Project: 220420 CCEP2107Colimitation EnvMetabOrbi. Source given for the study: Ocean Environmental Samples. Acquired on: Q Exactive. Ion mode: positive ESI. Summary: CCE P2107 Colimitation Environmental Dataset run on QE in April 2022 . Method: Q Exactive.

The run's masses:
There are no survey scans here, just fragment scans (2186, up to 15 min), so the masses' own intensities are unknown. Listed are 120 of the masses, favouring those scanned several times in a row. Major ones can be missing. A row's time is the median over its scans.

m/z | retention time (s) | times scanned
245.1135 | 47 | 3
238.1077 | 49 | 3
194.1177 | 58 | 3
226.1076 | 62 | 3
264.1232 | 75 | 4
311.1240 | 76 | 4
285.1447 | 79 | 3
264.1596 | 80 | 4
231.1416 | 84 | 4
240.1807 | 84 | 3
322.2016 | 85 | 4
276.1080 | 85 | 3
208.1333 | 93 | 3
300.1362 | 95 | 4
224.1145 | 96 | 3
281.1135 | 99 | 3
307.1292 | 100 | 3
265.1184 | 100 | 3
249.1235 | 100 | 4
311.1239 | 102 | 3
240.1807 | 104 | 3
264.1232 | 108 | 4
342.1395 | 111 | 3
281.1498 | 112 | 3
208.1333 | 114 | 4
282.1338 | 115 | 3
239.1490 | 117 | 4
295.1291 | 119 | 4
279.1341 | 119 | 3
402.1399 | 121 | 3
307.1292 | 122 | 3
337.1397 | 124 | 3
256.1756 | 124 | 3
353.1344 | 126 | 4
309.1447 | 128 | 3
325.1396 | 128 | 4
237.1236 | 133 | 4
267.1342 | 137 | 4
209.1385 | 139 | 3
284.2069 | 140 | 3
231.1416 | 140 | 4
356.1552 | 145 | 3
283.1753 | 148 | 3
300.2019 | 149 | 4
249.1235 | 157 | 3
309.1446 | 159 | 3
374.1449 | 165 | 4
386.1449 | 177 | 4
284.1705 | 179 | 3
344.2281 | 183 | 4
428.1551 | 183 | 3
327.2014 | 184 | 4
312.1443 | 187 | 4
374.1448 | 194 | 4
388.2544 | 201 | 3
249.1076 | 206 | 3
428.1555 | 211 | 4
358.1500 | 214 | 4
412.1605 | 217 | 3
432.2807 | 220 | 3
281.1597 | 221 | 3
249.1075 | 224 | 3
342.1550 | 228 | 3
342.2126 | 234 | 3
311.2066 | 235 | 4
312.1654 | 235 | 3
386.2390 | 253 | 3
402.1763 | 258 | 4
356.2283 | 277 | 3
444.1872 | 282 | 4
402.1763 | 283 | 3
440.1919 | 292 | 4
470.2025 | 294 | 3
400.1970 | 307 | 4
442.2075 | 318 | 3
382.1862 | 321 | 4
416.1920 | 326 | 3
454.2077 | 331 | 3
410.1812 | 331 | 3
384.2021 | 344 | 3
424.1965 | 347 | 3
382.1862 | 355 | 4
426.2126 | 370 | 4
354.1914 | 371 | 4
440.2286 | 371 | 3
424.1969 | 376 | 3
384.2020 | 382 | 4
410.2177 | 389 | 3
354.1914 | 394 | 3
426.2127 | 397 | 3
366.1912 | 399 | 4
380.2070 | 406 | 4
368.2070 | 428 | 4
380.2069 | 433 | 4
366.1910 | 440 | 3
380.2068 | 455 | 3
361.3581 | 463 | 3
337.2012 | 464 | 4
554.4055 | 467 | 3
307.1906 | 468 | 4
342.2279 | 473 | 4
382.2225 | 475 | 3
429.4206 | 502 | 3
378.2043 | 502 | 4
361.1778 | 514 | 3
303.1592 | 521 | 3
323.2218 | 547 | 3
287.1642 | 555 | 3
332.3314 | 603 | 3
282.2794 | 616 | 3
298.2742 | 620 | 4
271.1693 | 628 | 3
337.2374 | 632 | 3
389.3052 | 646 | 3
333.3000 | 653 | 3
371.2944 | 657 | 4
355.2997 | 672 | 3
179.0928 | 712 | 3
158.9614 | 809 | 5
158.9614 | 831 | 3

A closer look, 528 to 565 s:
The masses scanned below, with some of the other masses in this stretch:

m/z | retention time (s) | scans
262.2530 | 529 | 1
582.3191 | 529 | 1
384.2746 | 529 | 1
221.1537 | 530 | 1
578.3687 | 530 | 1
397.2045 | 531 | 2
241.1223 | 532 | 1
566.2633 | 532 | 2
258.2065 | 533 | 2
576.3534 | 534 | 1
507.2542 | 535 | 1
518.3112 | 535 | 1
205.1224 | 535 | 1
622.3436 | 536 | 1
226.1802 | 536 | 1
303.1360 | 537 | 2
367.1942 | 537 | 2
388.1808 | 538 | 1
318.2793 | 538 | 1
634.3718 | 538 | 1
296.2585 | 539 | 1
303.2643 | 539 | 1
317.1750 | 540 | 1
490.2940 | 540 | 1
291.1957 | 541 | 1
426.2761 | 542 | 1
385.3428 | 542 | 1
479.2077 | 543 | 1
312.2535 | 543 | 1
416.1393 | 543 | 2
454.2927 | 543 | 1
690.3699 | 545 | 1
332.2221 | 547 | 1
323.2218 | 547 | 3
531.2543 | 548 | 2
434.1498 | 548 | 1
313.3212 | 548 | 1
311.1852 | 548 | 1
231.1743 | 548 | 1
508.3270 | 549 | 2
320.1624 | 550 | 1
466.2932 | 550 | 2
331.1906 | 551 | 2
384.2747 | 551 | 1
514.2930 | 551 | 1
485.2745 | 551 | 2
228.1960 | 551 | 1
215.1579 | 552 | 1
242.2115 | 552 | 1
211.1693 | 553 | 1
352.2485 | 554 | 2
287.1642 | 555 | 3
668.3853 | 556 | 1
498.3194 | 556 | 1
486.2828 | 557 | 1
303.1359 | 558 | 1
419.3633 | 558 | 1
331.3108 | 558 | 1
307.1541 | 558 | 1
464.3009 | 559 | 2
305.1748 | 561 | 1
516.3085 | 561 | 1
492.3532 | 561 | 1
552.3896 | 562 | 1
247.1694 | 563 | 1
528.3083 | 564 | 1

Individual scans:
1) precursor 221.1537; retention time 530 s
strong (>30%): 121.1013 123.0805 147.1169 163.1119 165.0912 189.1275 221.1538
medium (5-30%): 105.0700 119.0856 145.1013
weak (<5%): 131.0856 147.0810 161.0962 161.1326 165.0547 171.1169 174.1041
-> Ion formula C14H21O2+; adduct and structure open.
Annotated peaks: 105.0700 C8H9+; 119.0856 C9H11+; 121.1013 C9H13+; 123.0805 C8H11O+ loss of C6H10O; 131.0856 C10H11+ loss of C4H10O2; 147.1169 C11H15+ loss of C3H6O2; 161.1326 C12H17+ loss of C2H4O2; 163.1119 C11H15O+ loss of C3H6O; 165.0912 C10H13O2+ loss of C4H8; 171.1169 C13H15+; 189.1275 C13H17O+ loss of CH4O; 221.1538 C14H21O2+ (precursor)

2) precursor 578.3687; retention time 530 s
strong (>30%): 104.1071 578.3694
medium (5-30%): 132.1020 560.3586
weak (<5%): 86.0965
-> Best ion formula, uncertain: C32H52NO8+.
Annotated peaks: 86.0965 C5H12N+; 104.1071 C5H14NO+; 132.1020 C6H14NO2+; 560.3586 C32H50NO7+ loss of H2O; 578.3694 C32H52NO8+ (precursor)

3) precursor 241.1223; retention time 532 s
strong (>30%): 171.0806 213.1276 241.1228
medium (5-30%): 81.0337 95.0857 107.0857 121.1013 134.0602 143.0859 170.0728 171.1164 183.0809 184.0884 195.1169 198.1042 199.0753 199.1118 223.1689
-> Ion formula C16H17O2+; adduct and structure open.
Annotated peaks: 81.0337 C5H5O+; 95.0857 C7H11+; 107.0857 C8H11+; 121.1013 C9H13+; 143.0859 C11H11+ loss of C5H6O2; 170.0728 C12H10O+•; 171.0806 C12H11O+ loss of C4H6O; 171.1164 C13H15+ loss of C3H2O2; 183.0809 C13H11O+ loss of C3H6O; 195.1169 C15H15+ loss of CH2O2; 198.1042 C14H14O+•; 199.0753 C13H11O2+ loss of C3H6; 199.1118 C14H15O+ loss of C2H2O; 213.1276 C15H17O+ loss of CO; 241.1228 C16H17O2+ (precursor)

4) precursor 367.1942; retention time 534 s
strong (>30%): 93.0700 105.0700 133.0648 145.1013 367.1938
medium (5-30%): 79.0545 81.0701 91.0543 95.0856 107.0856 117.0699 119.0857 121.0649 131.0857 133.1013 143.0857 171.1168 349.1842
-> Level 4: C20H30O4S | [M+H]+.
Annotated peaks: 79.0545 C6H7+; 81.0701 C6H9+; 91.0543 C7H7+; 93.0700 C7H9+; 95.0856 C7H11+; 105.0700 C8H9+; 107.0856 C8H11+; 117.0699 C9H9+; 119.0857 C9H11+; 121.0649 C8H9O+; 131.0857 C10H11+; 133.0648 C9H9O+; 133.1013 C10H13+; 143.0857 C11H11+; 171.1168 C13H15+; 349.1842 C20H29O3S+ loss of H2O; 367.1938 C20H31O4S+ (precursor)

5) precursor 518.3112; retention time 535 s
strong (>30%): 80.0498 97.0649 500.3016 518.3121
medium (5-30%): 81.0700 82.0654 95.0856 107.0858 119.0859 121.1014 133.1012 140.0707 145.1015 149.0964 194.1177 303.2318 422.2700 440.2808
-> Ion formula C29H44NO7+; adduct and structure open.
Annotated peaks: 80.0498 C5H6N+; 81.0700 C6H9+; 82.0654 C5H8N+; 95.0856 C7H11+; 97.0649 C6H9O+; 107.0858 C8H11+; 119.0859 C9H11+; 121.1014 C9H13+; 133.1012 C10H13+; 140.0707 C7H10NO2+; 149.0964 C10H13O+; 194.1177 C11H16NO2+; 303.2318 C20H31O2+; 422.2700 C27H36NO3+; 440.2808 C27H38NO4+ loss of C2H6O3; 500.3016 C29H42NO6+ loss of H2O; 518.3121 C29H44NO7+ (precursor)

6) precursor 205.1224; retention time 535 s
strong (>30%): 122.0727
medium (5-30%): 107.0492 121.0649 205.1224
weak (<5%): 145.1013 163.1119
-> Ion formula C13H17O2+; adduct and structure open.
Annotated peaks: 107.0492 C7H7O+ loss of C6H10O; 121.0649 C8H9O+ loss of C5H8O; 122.0727 C8H10O+•; 205.1224 C13H17O2+ (precursor)

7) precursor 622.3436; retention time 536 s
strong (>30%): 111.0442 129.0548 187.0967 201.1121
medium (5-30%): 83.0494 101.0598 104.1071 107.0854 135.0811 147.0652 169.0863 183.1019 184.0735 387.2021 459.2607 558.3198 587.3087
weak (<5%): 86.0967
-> Ion formula C29H52NO13+; adduct and structure open.
Annotated peaks: 83.0494 C5H7O+; 101.0598 C5H9O2+; 107.0854 C8H11+; 111.0442 C6H7O2+; 129.0548 C6H9O3+; 135.0811 C9H11O+; 147.0652 C6H11O4+; 169.0863 C9H13O3+; 183.1019 C10H15O3+; 187.0967 C9H15O4+; 201.1121 C10H17O4+; 387.2021 C19H31O8+; 459.2607 C23H39O9+

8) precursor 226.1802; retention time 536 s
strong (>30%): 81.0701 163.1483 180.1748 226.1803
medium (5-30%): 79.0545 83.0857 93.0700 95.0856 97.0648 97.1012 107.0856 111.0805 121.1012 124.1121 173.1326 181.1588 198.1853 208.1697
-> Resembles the [M+H-H2O]+ spectrum of Brassylic acid (O=C(O)CCCCCCCCCCCC(=O)O, m/z 227.1642); the precursor differs by +HN -O. That gives C13H24NO2+. Reads as O replaced by NH (such as acid to amide). Treat the relationship as a lead only.
Annotated peaks: 79.0545 C6H7+; 81.0701 C6H9+; 83.0857 C6H11+; 93.0700 C7H9+; 95.0856 C7H11+; 97.0648 C6H9O+; 97.1012 C7H13+; 107.0856 C8H11+; 111.0805 C7H11O+; 121.1012 C9H13+; 124.1121 C8H14N+; 163.1483 C12H19+ loss of CH5NO2; 173.1326 C13H17+ loss of 2 H2O + NH3; 180.1748 C12H22N+ loss of CH2O2; 181.1588 C12H21O+ loss of CH3NO; 208.1697 C13H22NO+ loss of H2O; 226.1803 C13H24NO2+ (precursor)

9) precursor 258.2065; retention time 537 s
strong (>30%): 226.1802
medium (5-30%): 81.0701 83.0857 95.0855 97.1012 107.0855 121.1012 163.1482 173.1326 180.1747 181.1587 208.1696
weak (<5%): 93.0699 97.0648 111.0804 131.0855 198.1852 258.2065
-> Ion formula C14H28NO3+; adduct and structure open.
Annotated peaks: 81.0701 C6H9+; 83.0857 C6H11+; 95.0855 C7H11+; 97.1012 C7H13+; 107.0855 C8H11+; 121.1012 C9H13+; 163.1482 C12H19+; 173.1326 C13H17+; 180.1747 C12H22N+ loss of C2H6O3; 181.1587 C12H21O+ loss of C2H7NO2; 198.1852 C12H24NO+ loss of C2H4O2; 208.1696 C13H22NO+; 226.1802 C13H24NO2+ loss of CH4O; 258.2065 C14H28NO3+ (precursor)

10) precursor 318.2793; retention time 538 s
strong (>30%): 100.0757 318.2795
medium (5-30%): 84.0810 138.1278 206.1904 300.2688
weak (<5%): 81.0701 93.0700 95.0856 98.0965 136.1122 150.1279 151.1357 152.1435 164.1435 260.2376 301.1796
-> Ion formula C21H36NO+; adduct and structure open.
Annotated peaks: 84.0810 C5H10N+; 100.0757 C5H10NO+; 138.1278 C9H16N+; 152.1435 C10H18N+; 164.1435 C11H18N+; 206.1904 C14H24N+; 260.2376 C18H30N+ loss of C3H6O; 300.2688 C21H34N+ loss of H2O; 318.2795 C21H36NO+ (precursor)

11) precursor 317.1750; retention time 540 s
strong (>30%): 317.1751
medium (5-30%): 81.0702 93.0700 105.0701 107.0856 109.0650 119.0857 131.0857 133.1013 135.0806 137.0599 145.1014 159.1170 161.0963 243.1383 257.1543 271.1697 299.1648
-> Ion formula C19H25O4+; adduct and structure open.
Annotated peaks: 81.0702 C6H9+; 93.0700 C7H9+; 105.0701 C8H9+; 107.0856 C8H11+; 109.0650 C7H9O+; 119.0857 C9H11+; 131.0857 C10H11+; 133.1013 C10H13+; 135.0806 C9H11O+; 137.0599 C8H9O2+; 159.1170 C12H15+; 161.0963 C11H13O+; 243.1383 C16H19O2+ loss of C3H6O2; 257.1543 C17H21O2+ loss of C2H4O2; 271.1697 C18H23O2+ loss of CH2O2; 299.1648 C19H23O3+ loss of H2O; 317.1751 C19H25O4+ (precursor)

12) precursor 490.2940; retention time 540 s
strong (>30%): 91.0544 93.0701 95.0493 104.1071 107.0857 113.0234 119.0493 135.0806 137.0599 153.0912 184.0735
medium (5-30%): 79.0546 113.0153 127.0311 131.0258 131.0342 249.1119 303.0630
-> Lipid: LPC 16:3 (C24H44NO7P, [M+H]+).
Annotated peaks: 79.0546 C6H7+; 91.0544 C7H7+; 93.0701 C7H9+; 95.0493 C6H7O+; 104.1071 C5H14NO+; 107.0857 C8H11+; 113.0234 C5H5O3+; 119.0493 C8H7O+; 131.0342 C5H7O4+; 135.0806 C9H11O+; 137.0599 C8H9O2+; 153.0912 C9H13O2+; 184.0735 C5H15NO4P+; 249.1119 C14H17O4+

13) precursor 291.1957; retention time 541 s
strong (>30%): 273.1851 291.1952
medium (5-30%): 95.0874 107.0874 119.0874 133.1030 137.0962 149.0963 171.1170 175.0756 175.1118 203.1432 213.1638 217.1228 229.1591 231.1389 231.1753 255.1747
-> Likely formula C18H26O3 ([M+H]+, ion C18H27O3+).
Annotated peaks: 137.0962 C9H13O+; 149.0963 C10H13O+; 171.1170 C13H15+; 175.0756 C11H11O2+; 175.1118 C12H15O+; 203.1432 C14H19O+ loss of C4H8O2; 213.1638 C16H21+ loss of C2H6O3; 217.1228 C14H17O2+ loss of C4H10O; 229.1591 C16H21O+ loss of C2H6O2; 231.1389 C15H19O2+ loss of C3H8O; 231.1753 C16H23O+ loss of C2H4O2; 255.1747 C18H23O+ loss of 2 H2O; 273.1851 C18H25O2+ loss of H2O; 291.1952 C18H27O3+ (precursor)

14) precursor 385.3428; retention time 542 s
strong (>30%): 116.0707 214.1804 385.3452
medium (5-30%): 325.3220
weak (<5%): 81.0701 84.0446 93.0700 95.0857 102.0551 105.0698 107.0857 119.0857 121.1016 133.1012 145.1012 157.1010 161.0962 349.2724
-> Likely formula C22H44N2O3 ([M+H]+, ion C22H45N2O3+).
Annotated peaks: 116.0707 C5H10NO2+; 214.1804 C12H24NO2+; 325.3220 C20H41N2O+ loss of C2H4O2; 385.3452 C22H45N2O3+ (precursor)

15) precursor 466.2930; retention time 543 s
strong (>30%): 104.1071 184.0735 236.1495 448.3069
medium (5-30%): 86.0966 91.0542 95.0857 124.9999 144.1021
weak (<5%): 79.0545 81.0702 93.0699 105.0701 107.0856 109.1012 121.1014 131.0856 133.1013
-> Fragments are those of a lysophosphatidylcholine. Mass fits LPC 14:1, C22H44NO7P, as [M+H]+.
Annotated peaks: 81.0702 C6H9+; 86.0966 C5H12N+; 91.0542 C7H7+; 93.0699 C7H9+; 95.0857 C7H11+; 104.1071 C5H14NO+; 105.0701 C8H9+; 107.0856 C8H11+; 121.1014 C9H13+; 124.9999 C2H6O4P+; 133.1013 C10H13+; 144.1021 C7H14NO2+; 184.0735 C5H15NO4P+

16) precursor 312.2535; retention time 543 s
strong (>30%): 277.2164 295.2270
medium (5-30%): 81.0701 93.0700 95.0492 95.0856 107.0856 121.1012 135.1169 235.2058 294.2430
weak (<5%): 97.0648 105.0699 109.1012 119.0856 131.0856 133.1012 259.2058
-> Ion formula C18H34NO3+; adduct and structure open.
Annotated peaks: 81.0701 C6H9+; 93.0700 C7H9+; 95.0492 C6H7O+; 95.0856 C7H11+; 107.0856 C8H11+; 109.1012 C8H13+; 121.1012 C9H13+; 135.1169 C10H15+; 235.2058 C16H27O+ loss of C2H7NO2; 277.2164 C18H29O2+ loss of H2O + NH3; 294.2430 C18H32NO2+ loss of H2O; 295.2270 C18H31O3+ loss of NH3

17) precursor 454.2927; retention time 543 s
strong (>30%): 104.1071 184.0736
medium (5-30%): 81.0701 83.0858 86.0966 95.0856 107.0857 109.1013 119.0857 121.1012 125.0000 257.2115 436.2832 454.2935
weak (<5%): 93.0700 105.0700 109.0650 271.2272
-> Level 3: LPC 13:0 | C21H44NO7P | [M+H]+.
Annotated peaks: 81.0701 C6H9+; 83.0858 C6H11+; 86.0966 C5H12N+; 93.0700 C7H9+; 95.0856 C7H11+; 104.1071 C5H14NO+; 105.0700 C8H9+; 107.0857 C8H11+; 109.0650 C7H9O+; 109.1013 C8H13+; 119.0857 C9H11+; 121.1012 C9H13+; 125.0000 C2H6O4P+; 184.0736 C5H15NO4P+; 257.2115 C15H29O3+; 271.2272 C16H31O3+; 436.2832 C21H43NO6P+ loss of H2O; 454.2935 C21H45NO7P+ (precursor)

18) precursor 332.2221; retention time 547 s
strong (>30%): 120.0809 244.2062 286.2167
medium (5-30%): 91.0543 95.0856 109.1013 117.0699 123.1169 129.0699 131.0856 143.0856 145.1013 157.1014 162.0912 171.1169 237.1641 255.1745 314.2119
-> Ion formula C20H30NO3+; adduct and structure open.
Annotated peaks: 91.0543 C7H7+; 95.0856 C7H11+; 109.1013 C8H13+; 117.0699 C9H9+; 120.0809 C8H10N+; 123.1169 C9H15+; 129.0699 C10H9+; 131.0856 C10H11+; 143.0856 C11H11+; 157.1014 C12H13+; 162.0912 C10H12NO+; 171.1169 C13H15+; 237.1641 C18H21+; 244.2062 C17H26N+ loss of C3H4O3; 255.1745 C18H23O+ loss of C2H7NO2; 286.2167 C19H28NO+ loss of CH2O2; 314.2119 C20H28NO2+ loss of H2O

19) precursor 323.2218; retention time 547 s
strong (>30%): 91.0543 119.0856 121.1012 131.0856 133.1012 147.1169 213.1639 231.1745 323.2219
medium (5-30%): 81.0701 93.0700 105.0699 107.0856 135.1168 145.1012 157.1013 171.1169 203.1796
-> Ion formula C19H31O4+; adduct and structure open.
Annotated peaks: 81.0701 C6H9+; 91.0543 C7H7+; 93.0700 C7H9+; 105.0699 C8H9+; 107.0856 C8H11+; 119.0856 C9H11+; 121.1012 C9H13+; 131.0856 C10H11+; 133.1012 C10H13+; 135.1168 C10H15+; 147.1169 C11H15+; 157.1013 C12H13+; 171.1169 C13H15+; 203.1796 C15H23+; 213.1639 C16H21+; 231.1745 C16H23O+ loss of C3H8O3; 323.2219 C19H31O4+ (precursor)

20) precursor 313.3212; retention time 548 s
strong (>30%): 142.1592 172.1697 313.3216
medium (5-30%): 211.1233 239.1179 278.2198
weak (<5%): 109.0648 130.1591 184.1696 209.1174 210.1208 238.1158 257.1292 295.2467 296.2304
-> Likely formula C19H40N2O ([M+H]+, ion C19H41N2O+).
Possible structures for C19H40N2O [M+H]+ (probability): CCCCCCCCNCCC(=O)NCCCCCCCC (in silico), p=10%; not listed, p=90%
Annotated peaks: 142.1592 C9H20N+; 172.1697 C10H22NO+; 313.3216 C19H41N2O+ (precursor)

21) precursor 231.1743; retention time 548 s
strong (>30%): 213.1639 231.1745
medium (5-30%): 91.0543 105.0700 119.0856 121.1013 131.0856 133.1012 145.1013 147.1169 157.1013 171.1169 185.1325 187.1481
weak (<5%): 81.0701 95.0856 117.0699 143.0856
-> Ion formula C16H23O+; adduct and structure open.
Annotated peaks: 81.0701 C6H9+; 91.0543 C7H7+; 95.0856 C7H11+; 105.0700 C8H9+; 117.0699 C9H9+; 119.0856 C9H11+; 121.1013 C9H13+; 131.0856 C10H11+; 133.1012 C10H13+ loss of C6H10O; 143.0856 C11H11+ loss of C5H12O; 147.1169 C11H15+ loss of C5H8O; 157.1013 C12H13+ loss of C4H10O; 171.1169 C13H15+ loss of C3H8O; 185.1325 C14H17+ loss of C2H6O; 187.1481 C14H19+ loss of C2H4O; 213.1639 C16H21+ loss of H2O; 231.1745 C16H23O+ (precursor)

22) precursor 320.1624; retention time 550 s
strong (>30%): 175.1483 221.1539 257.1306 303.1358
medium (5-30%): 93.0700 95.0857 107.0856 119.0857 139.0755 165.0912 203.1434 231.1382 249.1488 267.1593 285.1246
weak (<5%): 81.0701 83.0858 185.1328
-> Ion formula C15H27ClNO4+; adduct and structure open.
Annotated peaks: 83.0858 C6H11+; 93.0700 C7H9+; 95.0857 C7H11+; 107.0856 C8H11+; 119.0857 C9H11+; 139.0755 C8H11O2+; 165.0912 C10H13O2+; 175.1483 C13H19+; 203.1434 C14H19O+; 221.1539 C14H21O2+; 257.1306 C14H22ClO2+ loss of CH5NO2; 285.1246 C15H22ClO3+ loss of H2O + NH3; 303.1358 C15H24ClO4+ loss of NH3

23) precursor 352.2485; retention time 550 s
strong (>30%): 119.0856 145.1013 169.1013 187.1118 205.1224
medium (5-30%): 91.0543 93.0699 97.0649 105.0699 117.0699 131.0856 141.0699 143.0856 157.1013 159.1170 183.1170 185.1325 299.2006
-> Likely formula C20H30O4 ([M+NH4]+, ion C20H34NO4+).
Annotated peaks: 91.0543 C7H7+; 93.0699 C7H9+; 97.0649 C6H9O+; 105.0699 C8H9+; 117.0699 C9H9+; 119.0856 C9H11+; 131.0856 C10H11+; 141.0699 C11H9+; 143.0856 C11H11+; 157.1013 C12H13+; 159.1170 C12H15+; 169.1013 C13H13+; 183.1170 C14H15+; 185.1325 C14H17+; 187.1118 C13H15O+; 205.1224 C13H17O2+; 299.2006 C20H27O2+ loss of 2 H2O + NH3

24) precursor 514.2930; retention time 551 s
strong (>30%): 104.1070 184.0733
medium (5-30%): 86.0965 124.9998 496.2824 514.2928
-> lysophosphatidylcholine; LPC 18:5; C26H44NO7P; [M+H]+.
Annotated peaks: 86.0965 C5H12N+; 104.1070 C5H14NO+; 124.9998 C2H6O4P+; 184.0733 C5H15NO4P+; 496.2824 C26H43NO6P+ loss of H2O; 514.2928 C26H45NO7P+ (precursor)

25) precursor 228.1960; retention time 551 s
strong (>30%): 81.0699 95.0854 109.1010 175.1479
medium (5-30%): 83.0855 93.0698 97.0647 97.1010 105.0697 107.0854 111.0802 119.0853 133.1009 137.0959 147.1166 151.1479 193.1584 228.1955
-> Ion formula C13H26NO2+; adduct and structure open.
Annotated peaks: 81.0699 C6H9+; 83.0855 C6H11+; 93.0698 C7H9+; 95.0854 C7H11+; 97.0647 C6H9O+; 97.1010 C7H13+; 105.0697 C8H9+; 107.0854 C8H11+; 109.1010 C8H13+; 111.0802 C7H11O+; 119.0853 C9H11+; 133.1009 C10H13+; 147.1166 C11H15+; 151.1479 C11H19+ loss of C2H7NO2; 175.1479 C13H19+ loss of 2 H2O + NH3; 193.1584 C13H21O+ loss of H2O + NH3; 228.1955 C13H26NO2+ (precursor)

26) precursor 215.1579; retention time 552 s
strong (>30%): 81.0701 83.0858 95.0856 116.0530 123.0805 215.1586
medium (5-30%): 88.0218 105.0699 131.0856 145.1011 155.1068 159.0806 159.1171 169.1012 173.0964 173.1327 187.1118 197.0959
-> Likely formula C11H22N2S ([M+H]+, ion C11H23N2S+).
Annotated peaks: 81.0701 C6H9+; 83.0858 C6H11+; 88.0218 C3H6NS+; 95.0856 C7H11+; 105.0699 C8H9+; 116.0530 C5H10NS+ loss of C6H13N; 215.1586 C11H23N2S+ (precursor)

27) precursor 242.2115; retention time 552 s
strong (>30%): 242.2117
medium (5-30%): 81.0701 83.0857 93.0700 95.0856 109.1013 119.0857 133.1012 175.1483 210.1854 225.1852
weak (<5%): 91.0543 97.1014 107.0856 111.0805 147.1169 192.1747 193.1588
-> Ion formula C14H28NO2+; adduct and structure open.
Annotated peaks: 81.0701 C6H9+; 83.0857 C6H11+; 91.0543 C7H7+; 93.0700 C7H9+; 95.0856 C7H11+; 97.1014 C7H13+; 107.0856 C8H11+; 109.1013 C8H13+; 111.0805 C7H11O+; 119.0857 C9H11+; 133.1012 C10H13+; 147.1169 C11H15+; 175.1483 C13H19+; 192.1747 C13H22N+; 193.1588 C13H21O+; 210.1854 C13H24NO+ loss of CH4O; 225.1852 C14H25O2+ loss of NH3; 242.2117 C14H28NO2+ (precursor)

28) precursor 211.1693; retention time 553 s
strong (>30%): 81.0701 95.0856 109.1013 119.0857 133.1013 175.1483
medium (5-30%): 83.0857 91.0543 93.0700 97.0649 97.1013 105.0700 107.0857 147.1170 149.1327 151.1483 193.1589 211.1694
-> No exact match. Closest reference: 3-hydroxylauric acid, CCCCCCCCCC(O)CC(=O)O ([M+H-H2O]+ 199.1693), shifted by +12.0000 (+C). Ion formula C13H23O2+. Treat the relationship as a lead only.
Annotated peaks: 81.0701 C6H9+; 83.0857 C6H11+; 91.0543 C7H7+; 93.0700 C7H9+; 95.0856 C7H11+; 97.0649 C6H9O+; 97.1013 C7H13+; 105.0700 C8H9+; 107.0857 C8H11+; 109.1013 C8H13+; 133.1013 C10H13+; 147.1170 C11H15+; 149.1327 C11H17+ loss of C2H6O2; 151.1483 C11H19+ loss of C2H4O2; 175.1483 C13H19+ loss of 2 H2O; 193.1589 C13H21O+ loss of H2O; 211.1694 C13H23O2+ (precursor)

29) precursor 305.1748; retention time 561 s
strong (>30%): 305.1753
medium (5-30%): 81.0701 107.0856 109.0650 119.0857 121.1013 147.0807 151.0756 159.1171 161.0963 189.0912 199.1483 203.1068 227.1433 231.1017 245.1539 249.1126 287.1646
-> Ion formula C18H25O4+; adduct and structure open.
Annotated peaks: 81.0701 C6H9+; 107.0856 C8H11+; 109.0650 C7H9O+; 119.0857 C9H11+; 121.1013 C9H13+; 147.0807 C10H11O+; 151.0756 C9H11O2+; 159.1171 C12H15+; 161.0963 C11H13O+; 189.0912 C12H13O2+; 199.1483 C15H19+; 203.1068 C13H15O2+; 227.1433 C16H19O+ loss of C2H6O3; 231.1017 C14H15O3+ loss of C4H10O; 245.1539 C16H21O2+ loss of C2H4O2; 249.1126 C14H17O4+ loss of C4H8; 287.1646 C18H23O3+ loss of H2O; 305.1753 C18H25O4+ (precursor)

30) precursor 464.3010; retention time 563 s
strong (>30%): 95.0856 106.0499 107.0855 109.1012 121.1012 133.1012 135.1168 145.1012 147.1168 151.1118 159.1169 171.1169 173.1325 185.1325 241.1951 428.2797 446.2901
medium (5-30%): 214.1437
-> Ion formula C26H42NO6+; adduct and structure open.
Annotated peaks: 95.0856 C7H11+; 106.0499 C3H8NO3+; 107.0855 C8H11+; 109.1012 C8H13+; 121.1012 C9H13+; 133.1012 C10H13+; 135.1168 C10H15+; 147.1168 C11H15+; 151.1118 C10H15O+; 159.1169 C12H15+; 171.1169 C13H15+; 173.1325 C13H17+; 185.1325 C14H17+; 214.1437 C11H20NO3+; 241.1951 C18H25+; 428.2797 C26H38NO4+ loss of 2 H2O; 446.2901 C26H40NO5+ loss of H2O

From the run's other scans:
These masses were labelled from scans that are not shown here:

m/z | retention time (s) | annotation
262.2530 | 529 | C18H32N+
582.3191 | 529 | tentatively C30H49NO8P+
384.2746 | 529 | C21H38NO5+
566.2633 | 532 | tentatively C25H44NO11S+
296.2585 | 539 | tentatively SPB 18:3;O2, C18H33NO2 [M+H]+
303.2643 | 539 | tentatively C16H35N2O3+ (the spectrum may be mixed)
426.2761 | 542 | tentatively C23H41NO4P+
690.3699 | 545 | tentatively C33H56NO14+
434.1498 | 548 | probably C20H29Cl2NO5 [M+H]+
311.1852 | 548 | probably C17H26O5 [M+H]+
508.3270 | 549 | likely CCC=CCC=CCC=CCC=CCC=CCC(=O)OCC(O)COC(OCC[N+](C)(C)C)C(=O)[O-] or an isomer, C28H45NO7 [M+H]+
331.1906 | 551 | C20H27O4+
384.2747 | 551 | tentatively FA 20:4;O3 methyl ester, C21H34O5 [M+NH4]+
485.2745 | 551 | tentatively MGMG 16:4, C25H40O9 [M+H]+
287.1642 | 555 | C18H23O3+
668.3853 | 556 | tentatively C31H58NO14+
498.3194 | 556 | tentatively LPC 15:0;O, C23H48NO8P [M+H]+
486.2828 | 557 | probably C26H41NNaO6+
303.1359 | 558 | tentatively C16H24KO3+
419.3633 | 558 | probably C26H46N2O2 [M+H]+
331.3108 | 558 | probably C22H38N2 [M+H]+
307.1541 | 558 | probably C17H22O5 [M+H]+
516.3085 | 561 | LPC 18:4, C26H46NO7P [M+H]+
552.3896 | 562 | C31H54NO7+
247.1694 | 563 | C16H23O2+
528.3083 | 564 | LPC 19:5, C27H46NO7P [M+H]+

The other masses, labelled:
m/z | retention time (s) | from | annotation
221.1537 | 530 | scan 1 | C14H21O2+
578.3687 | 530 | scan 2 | tentatively C32H52NO8+
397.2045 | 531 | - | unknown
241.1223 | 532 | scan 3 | C16H17O2+
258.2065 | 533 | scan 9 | C14H28NO3+
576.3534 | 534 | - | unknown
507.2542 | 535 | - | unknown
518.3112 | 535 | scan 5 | C29H44NO7+
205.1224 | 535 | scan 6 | C13H17O2+
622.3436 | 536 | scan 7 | C29H52NO13+
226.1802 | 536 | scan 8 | C13H24NO2+
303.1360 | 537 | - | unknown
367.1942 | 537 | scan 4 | probably C20H30O4S [M+H]+
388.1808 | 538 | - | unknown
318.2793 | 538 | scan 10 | C21H36NO+
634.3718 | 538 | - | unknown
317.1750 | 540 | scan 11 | C19H25O4+
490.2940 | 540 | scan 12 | LPC 16:3, C24H44NO7P [M+H]+
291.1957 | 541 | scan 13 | probably C18H26O3 [M+H]+
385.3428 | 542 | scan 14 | probably C22H44N2O3 [M+H]+
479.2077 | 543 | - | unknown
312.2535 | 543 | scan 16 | C18H34NO3+
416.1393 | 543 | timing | probably [M+H-H2O]+ of the molecule that gives 434.1498 (C20H29Cl2NO5)
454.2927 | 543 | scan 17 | LPC 13:0, C21H44NO7P [M+H]+
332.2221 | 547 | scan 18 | C20H30NO3+
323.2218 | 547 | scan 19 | C19H31O4+
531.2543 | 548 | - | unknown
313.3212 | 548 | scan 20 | probably C19H40N2O [M+H]+
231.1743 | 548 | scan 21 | C16H23O+
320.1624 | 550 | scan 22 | C15H27ClNO4+
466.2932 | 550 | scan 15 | LPC 14:1, C22H44NO7P [M+H]+
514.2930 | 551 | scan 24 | LPC 18:5, C26H44NO7P [M+H]+
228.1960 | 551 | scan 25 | C13H26NO2+
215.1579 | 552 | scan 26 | probably C11H22N2S [M+H]+
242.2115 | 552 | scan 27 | C14H28NO2+
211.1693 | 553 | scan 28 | C13H23O2+
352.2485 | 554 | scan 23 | probably C20H30O4 [M+NH4]+
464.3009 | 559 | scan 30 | C26H42NO6+
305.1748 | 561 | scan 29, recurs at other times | C18H25O4+ (perhaps background, or a peak's tail)
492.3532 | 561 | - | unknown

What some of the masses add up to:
- At 548 s, 2 masses probably come from one molecule, C20H29Cl2NO5: 434.1498 [M+H]+ and 416.1393 [M+H-H2O]+.